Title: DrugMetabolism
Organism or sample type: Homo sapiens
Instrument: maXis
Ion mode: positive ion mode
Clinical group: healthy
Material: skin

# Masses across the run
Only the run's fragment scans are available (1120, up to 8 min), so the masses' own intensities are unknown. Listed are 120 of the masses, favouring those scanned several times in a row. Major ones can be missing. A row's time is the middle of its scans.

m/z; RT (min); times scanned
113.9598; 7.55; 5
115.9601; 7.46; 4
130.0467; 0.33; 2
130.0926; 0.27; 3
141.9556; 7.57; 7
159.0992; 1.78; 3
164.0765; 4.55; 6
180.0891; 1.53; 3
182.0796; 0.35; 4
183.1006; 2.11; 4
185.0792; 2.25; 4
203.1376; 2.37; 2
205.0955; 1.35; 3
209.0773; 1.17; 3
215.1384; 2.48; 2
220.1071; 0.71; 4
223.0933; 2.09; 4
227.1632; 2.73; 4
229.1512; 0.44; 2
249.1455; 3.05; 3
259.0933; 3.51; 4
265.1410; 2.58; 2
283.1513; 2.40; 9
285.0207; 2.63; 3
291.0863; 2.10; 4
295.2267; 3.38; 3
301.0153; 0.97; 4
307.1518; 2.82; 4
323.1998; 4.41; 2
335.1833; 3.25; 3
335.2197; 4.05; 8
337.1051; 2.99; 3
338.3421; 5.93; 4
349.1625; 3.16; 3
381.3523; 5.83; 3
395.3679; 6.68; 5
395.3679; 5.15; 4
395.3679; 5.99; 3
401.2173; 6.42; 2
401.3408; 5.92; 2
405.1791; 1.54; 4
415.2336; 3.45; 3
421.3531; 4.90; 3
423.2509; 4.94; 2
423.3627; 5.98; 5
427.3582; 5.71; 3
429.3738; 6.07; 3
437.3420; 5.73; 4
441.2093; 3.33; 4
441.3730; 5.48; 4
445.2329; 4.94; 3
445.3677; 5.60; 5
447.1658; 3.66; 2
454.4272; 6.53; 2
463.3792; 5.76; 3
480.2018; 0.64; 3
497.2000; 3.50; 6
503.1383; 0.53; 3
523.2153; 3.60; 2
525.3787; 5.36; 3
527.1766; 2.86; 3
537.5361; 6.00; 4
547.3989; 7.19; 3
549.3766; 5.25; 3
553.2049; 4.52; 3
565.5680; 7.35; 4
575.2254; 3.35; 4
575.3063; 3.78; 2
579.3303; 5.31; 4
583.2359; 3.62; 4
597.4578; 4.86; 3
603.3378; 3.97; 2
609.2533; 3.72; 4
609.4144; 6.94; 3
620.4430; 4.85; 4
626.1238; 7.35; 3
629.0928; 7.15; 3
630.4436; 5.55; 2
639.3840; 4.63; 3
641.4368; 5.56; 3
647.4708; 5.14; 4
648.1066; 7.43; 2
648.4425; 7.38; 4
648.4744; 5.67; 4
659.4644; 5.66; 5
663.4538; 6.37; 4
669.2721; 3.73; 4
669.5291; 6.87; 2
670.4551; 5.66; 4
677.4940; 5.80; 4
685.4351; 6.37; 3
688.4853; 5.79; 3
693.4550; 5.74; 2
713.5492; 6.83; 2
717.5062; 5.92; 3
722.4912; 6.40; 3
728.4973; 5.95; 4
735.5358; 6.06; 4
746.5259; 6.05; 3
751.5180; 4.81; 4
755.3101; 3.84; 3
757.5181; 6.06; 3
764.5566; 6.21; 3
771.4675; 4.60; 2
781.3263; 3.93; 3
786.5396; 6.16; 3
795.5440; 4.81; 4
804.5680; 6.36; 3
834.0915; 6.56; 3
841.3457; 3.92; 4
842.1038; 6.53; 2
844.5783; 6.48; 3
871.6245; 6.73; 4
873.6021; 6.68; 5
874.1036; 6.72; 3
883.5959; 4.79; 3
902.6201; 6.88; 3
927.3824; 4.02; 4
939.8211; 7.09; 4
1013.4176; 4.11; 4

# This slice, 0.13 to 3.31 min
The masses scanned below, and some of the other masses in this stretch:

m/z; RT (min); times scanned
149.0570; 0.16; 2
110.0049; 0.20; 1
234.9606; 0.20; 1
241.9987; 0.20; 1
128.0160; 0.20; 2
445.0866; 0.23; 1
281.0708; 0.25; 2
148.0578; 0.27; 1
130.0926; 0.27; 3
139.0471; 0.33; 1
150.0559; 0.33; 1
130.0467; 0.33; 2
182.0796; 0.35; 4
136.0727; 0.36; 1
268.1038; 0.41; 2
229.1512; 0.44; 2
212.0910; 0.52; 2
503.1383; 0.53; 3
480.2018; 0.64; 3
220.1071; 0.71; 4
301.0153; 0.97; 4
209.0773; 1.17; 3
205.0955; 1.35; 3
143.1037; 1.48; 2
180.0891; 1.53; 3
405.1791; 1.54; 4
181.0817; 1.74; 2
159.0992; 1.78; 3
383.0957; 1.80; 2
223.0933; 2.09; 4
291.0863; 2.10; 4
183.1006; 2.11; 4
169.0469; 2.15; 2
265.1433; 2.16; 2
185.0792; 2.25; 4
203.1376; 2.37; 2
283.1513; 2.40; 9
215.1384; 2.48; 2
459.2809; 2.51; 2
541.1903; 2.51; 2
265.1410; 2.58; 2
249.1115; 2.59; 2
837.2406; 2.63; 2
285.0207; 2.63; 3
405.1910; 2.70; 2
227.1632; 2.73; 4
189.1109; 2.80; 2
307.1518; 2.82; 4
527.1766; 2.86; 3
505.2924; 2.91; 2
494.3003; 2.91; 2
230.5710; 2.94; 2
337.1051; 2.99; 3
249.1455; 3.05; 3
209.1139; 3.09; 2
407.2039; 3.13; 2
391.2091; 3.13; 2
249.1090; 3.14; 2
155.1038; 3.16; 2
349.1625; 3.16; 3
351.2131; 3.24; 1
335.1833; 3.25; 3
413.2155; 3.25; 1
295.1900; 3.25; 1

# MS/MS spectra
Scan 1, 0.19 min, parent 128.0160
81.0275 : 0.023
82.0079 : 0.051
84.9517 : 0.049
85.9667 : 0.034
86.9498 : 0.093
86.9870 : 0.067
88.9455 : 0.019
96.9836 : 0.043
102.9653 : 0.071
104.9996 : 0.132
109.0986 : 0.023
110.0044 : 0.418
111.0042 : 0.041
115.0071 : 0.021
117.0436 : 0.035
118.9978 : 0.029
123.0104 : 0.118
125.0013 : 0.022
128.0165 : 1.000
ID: Tentatively Pyrithione, On1ccccc1=S (C5H5NOS, [M+H]+).

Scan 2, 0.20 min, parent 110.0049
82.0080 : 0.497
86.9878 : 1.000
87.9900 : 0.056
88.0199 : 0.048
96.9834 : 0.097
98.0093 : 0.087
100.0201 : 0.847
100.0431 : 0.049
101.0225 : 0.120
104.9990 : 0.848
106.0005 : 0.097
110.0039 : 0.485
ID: Comes out with scan 1, and the two masses fit one molecule, C5H5NOS, as [M+H]+ there and [M+H-H2O]+ here. The ion is then C5H4NS+.

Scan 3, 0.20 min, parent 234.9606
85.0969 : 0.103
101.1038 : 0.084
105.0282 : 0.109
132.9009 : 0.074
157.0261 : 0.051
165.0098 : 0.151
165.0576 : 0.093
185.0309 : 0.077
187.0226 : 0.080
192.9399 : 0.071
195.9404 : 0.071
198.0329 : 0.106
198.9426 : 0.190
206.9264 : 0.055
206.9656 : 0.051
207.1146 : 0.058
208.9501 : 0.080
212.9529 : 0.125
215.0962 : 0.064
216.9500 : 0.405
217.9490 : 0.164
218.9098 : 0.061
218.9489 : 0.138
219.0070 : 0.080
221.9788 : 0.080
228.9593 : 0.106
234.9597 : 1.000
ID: Best ion formula, uncertain: C7H8BrO4+. A better scan would help confirm this.

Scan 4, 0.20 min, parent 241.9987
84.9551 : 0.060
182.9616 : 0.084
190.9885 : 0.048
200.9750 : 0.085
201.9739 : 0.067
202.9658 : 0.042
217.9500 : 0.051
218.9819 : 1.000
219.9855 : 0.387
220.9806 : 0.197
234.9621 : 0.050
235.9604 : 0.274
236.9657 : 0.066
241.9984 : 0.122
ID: Likely inorganic or metal-containing ion. (p = 0.80)

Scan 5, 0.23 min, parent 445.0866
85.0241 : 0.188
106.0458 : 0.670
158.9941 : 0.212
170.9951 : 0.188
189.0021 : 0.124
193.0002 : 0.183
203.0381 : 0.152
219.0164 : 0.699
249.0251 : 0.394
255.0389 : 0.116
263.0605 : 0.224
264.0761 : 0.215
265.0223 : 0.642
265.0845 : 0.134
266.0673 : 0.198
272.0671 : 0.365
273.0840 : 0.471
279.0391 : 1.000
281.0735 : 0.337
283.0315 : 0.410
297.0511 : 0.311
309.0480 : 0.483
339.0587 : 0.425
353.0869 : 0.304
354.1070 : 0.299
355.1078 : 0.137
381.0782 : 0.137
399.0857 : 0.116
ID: Likely metal adduct ion. A better scan would help confirm this. (p = 0.83)

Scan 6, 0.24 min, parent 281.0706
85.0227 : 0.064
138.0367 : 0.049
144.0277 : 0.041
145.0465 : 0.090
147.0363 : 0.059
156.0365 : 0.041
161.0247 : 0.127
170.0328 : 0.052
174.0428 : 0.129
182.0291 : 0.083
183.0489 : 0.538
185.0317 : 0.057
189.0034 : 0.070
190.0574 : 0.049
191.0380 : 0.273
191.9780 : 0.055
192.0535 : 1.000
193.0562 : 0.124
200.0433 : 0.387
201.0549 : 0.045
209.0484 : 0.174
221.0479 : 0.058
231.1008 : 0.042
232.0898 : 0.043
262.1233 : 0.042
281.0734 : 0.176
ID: Probably not a sample metabolite as such: calcium adduct ion, CaC12H17O5+. (p = 0.55)

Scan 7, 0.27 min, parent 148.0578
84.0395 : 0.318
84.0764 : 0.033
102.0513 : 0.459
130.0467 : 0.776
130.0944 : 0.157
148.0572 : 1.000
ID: The ion is C3H11NNaO4+. Another ion of the same compound would help confirm this.

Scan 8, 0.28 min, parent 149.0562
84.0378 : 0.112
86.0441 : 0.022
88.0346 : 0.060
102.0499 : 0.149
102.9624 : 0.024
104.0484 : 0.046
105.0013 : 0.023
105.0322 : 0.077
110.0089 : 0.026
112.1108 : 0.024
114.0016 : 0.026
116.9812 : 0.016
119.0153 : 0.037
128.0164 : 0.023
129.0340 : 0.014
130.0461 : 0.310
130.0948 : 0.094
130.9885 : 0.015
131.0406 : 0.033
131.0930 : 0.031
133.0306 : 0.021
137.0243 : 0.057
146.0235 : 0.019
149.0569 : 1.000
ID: Best ion formula, uncertain: C7H10NaO2+. A better scan would help confirm this.

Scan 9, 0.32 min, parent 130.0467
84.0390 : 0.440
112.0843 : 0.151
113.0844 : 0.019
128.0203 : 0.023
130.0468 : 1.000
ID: The ion is C3H9NNaO3+. A better scan would help confirm this.

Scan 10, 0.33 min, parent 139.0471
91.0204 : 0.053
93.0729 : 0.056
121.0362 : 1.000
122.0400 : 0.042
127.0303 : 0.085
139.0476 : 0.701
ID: The ion is C4H8N2NaO2+. A better scan would help confirm this. (p = 0.92).
Assigned peaks:
139.0476 C4H8N2NaO2+ precursor
121.0362 C4H6N2NaO+ (H2O lost)
Possible structures for C4H8N2O2 [M+Na]+ (probability):
CC(=O)NNC(C)=O, p=0.08
2-hydroxyiminobutanamide, CCC(=NO)C(N)=O, p=0.03
other, p=0.89

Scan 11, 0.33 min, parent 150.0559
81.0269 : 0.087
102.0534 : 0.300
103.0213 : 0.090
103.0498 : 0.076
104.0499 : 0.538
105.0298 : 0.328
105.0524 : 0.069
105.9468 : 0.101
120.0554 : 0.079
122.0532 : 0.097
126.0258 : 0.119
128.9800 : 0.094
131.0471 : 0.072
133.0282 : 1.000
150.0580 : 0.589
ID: Best ion formula, uncertain: C8H8NO2+. A better scan would help confirm this. (p = 0.71).
Assigned peaks:
133.0282 C8H5O2+ (NH3 lost)
104.0499 C7H6N+ (CH2O2 lost)

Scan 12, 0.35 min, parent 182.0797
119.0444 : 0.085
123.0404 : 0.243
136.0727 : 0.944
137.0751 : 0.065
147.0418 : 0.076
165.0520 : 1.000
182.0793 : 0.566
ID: Best ion formula, uncertain: C9H12NO3+. A better scan would help confirm this.

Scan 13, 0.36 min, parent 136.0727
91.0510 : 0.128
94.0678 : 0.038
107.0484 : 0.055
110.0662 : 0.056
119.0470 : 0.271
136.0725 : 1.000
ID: Best ion formula, uncertain: C6H11NNaO+. (p = 0.69).
Assigned peaks:
136.0725 C6H11NNaO+ precursor
119.0470 C6H8NaO+ (NH3 lost)
Possible structures for C6H11NO [M+Na]+ (probability):
N-isopropylacrylamide, C=CC(=O)NC(C)C, p=0.49
other, p=0.51

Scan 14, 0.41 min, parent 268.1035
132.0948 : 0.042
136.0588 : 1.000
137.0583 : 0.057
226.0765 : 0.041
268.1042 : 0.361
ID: Tentatively Adenosine, Nc1ncnc2c1ncn2C1OC(CO)C(O)C1O or a related isomer (C10H13N5O4, [M+H]+). (p = 0.55). Class: Purine nucleosides. A better scan would help confirm this.
Assigned peaks:
268.1042 C10H14N5O4+ precursor
136.0588 C4H10NO4+ (C6H4N4 lost)
Possible structures for C10H13N5O4 [M+H]+ (probability):
Adenosine, Nc1ncnc2c1ncn2C1OC(CO)C(O)C1O, p=0.35
2-(6-aminopurin-9-yl)-2-(hydroxymethyl)oxolane-3,4-diol, Nc1ncnc2c1ncn2C1(CO)OCC(O)C1O, p=0.03
4-(6-aminopurin-9-yl)-2-(hydroxymethyl)oxolane-3,4-diol, Nc1ncnc2c1ncn2C1(O)COC(CO)C1O, p=0.03
2-(6-aminopurin-9-yl)-5-methoxyoxolane-3,4-diol, COC1OC(n2cnc3c(N)ncnc32)C(O)C1O, p=0.03
other, p=0.56

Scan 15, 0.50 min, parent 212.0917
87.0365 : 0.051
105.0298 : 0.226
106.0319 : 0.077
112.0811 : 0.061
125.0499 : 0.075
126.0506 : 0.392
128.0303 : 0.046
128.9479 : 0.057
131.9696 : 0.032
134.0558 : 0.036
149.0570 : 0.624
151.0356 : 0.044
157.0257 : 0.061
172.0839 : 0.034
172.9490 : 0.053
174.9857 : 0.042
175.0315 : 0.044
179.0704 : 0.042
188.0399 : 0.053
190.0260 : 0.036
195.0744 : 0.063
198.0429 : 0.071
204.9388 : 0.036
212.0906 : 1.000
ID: Likely formula C10H10O4 ([M+NH4]+, ion C10H14NO4+).

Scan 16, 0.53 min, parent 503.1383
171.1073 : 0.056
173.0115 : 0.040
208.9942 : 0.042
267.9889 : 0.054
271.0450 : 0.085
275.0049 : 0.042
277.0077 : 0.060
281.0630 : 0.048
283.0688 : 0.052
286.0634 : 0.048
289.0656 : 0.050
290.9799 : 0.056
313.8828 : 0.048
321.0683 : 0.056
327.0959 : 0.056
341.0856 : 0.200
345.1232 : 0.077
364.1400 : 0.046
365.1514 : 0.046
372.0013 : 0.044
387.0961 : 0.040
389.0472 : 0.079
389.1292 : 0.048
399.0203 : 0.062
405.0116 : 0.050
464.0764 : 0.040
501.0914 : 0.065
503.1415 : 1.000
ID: Precursor loses C6H10O5 to 341.0856. No confident formula. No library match.

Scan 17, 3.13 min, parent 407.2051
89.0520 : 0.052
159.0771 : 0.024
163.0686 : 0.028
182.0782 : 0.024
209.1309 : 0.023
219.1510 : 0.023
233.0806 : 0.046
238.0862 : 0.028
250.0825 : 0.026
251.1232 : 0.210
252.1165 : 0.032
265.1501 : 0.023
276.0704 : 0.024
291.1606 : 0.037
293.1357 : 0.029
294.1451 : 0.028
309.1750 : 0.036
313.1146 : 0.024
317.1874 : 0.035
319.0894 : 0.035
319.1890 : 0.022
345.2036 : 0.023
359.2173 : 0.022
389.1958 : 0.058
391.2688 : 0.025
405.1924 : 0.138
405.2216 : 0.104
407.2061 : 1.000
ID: Best ion formula, uncertain: C22H31O7+. A better scan would help confirm this.

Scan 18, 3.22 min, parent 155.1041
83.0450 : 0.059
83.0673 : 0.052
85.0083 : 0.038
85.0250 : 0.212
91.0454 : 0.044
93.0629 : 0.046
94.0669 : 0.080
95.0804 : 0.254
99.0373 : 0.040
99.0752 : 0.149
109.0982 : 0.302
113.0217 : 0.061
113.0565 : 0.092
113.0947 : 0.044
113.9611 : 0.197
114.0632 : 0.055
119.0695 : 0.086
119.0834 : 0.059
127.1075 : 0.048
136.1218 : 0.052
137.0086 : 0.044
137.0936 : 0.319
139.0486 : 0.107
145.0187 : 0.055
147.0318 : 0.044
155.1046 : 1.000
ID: Best ion formula, uncertain: C7H16NaO2+. A better scan would help confirm this.

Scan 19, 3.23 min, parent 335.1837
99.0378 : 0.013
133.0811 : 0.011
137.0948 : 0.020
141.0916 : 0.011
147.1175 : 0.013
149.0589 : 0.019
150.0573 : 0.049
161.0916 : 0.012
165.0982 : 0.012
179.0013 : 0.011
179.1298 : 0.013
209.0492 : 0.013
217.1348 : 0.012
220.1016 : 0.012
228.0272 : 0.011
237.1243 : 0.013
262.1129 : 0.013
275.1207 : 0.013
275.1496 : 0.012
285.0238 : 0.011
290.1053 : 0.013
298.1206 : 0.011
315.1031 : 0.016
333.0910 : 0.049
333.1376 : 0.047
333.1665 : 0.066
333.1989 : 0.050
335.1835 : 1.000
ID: Best ion formula, uncertain: C17H28NaO5+. Another ion of the same compound would help confirm this.

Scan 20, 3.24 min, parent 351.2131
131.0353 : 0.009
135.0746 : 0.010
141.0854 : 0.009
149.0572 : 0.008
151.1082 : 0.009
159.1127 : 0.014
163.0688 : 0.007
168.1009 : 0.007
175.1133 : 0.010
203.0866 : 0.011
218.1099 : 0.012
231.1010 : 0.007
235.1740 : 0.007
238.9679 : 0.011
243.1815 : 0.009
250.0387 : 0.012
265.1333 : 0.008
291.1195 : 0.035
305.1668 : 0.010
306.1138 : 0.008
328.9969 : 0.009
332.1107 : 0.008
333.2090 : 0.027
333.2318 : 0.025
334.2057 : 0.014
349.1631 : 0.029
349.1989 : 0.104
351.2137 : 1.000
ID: Best ion formula, uncertain: C18H32NaO5+. A better scan would help confirm this.

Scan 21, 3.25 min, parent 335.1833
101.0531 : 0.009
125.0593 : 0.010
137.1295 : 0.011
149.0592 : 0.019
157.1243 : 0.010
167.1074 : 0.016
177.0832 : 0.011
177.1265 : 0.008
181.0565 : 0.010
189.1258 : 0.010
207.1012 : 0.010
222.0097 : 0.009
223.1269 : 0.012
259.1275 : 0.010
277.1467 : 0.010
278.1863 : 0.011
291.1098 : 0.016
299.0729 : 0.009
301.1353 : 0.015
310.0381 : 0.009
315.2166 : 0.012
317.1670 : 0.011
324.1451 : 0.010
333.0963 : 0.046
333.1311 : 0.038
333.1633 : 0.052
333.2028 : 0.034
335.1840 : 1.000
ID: Best ion formula, uncertain: C17H28NaO5+. Another ion of the same compound would help confirm this.

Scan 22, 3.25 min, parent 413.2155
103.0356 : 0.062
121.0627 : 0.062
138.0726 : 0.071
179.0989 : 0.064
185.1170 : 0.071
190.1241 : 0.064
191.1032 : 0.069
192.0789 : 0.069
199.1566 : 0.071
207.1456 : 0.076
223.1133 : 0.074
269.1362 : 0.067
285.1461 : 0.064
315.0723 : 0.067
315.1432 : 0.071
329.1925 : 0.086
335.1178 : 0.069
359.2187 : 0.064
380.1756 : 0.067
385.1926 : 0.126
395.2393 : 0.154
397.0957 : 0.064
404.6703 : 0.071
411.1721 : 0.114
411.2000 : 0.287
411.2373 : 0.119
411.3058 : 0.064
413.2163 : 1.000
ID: The ion is C19H34NaO8+. Another ion of the same compound would help confirm this.

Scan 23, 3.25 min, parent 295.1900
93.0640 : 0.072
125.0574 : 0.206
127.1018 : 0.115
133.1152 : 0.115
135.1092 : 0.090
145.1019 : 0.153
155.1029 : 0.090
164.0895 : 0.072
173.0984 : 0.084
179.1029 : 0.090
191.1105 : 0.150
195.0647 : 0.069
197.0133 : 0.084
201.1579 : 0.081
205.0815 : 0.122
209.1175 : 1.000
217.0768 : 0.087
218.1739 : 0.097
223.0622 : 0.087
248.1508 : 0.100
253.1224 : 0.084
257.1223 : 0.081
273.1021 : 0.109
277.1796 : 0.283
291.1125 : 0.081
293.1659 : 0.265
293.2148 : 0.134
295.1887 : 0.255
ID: Best ion formula, uncertain: C17H27O4+. (p = 0.81).
Assigned peaks:
295.1887 C17H27O4+ precursor
277.1796 C17H25O3+ (H2O lost)
209.1175 C12H17O3+ (C5H10O lost)
195.0647 C10H11O4+ (C7H16 lost)
145.1019 C11H13+ (C6H14O4 lost)

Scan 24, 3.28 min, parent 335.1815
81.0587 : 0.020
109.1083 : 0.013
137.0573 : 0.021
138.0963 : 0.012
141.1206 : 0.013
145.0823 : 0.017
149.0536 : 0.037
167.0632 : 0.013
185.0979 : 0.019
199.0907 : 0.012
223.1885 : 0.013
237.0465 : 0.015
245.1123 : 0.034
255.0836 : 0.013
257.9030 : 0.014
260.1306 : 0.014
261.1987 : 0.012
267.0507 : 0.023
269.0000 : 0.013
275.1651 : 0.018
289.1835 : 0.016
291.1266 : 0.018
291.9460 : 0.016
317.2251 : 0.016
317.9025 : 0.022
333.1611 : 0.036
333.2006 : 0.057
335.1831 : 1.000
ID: Best ion formula, uncertain: C17H28NaO5+. Another ion of the same compound would help confirm this.

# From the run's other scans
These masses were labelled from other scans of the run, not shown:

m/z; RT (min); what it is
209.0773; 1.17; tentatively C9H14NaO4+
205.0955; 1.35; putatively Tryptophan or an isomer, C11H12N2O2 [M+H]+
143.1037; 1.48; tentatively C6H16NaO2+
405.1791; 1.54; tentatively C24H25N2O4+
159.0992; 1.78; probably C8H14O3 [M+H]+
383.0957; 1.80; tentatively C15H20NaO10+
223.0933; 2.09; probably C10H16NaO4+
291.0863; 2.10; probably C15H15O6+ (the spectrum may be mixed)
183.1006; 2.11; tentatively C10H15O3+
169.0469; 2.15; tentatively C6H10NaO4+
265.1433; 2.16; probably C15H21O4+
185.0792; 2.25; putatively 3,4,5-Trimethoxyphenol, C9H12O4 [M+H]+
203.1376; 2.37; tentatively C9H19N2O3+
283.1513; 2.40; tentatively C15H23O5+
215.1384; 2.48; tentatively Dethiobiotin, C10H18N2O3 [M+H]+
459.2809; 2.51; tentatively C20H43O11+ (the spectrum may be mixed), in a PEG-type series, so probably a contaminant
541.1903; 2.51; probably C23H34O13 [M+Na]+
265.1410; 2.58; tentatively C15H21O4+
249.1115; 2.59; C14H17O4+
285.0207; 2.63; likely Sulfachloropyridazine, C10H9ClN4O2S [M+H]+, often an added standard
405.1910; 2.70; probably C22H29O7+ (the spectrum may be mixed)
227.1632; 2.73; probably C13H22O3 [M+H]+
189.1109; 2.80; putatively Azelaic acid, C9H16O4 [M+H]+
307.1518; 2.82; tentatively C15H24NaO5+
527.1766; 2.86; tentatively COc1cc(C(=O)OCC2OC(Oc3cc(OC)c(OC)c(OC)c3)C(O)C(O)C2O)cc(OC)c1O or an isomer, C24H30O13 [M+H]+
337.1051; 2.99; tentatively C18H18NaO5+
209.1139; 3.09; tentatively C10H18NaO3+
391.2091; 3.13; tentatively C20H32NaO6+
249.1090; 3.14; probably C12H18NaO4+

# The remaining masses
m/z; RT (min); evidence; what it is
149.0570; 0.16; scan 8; tentatively C7H10NaO2+
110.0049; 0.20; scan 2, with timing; probably [M+H-H2O]+ of the molecule that gives 128.0160 (tentatively Pyrithione)
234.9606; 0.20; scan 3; tentatively C7H8BrO4+
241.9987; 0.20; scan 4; probably an inorganic or metal-containing ion
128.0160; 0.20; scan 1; tentatively Pyrithione, C5H5NOS [M+H]+
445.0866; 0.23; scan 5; probably a metal adduct ion
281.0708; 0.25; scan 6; probably a calcium adduct ion
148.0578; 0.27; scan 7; probably C3H11NNaO4+
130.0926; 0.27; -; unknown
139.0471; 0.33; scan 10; probably C4H8N2NaO2+
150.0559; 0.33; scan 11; tentatively C8H8NO2+
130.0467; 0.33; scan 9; probably C3H9NNaO3+
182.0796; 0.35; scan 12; tentatively C9H12NO3+
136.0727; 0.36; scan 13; tentatively C6H11NNaO+
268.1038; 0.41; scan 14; tentatively Adenosine or an isomer, C10H13N5O4 [M+H]+
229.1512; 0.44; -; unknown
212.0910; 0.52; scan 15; probably C10H10O4 [M+NH4]+
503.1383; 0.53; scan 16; unknown
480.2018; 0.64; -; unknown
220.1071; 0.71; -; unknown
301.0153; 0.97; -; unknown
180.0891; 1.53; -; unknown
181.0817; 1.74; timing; probably [M+Na]+ of the molecule that gives 159.0992 (C8H14O3)
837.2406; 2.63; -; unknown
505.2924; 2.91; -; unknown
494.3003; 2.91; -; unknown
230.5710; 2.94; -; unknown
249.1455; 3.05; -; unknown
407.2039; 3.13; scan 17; tentatively C22H31O7+
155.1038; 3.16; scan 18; tentatively C7H16NaO2+
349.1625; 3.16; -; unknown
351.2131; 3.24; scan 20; tentatively C18H32NaO5+
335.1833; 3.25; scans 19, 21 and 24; tentatively C17H28NaO5+
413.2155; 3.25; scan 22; probably C19H34NaO8+
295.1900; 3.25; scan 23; tentatively C17H27O4+

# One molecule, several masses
- At 0.20 min, 2 masses probably come from one molecule, tentatively Pyrithione (C5H5NOS): 128.0160 [M+H]+ and 110.0049 [M+H-H2O]+.
- At 1.78 min, 2 masses probably come from one molecule, C8H14O3: 159.0992 [M+H]+ and 181.0817 [M+Na]+.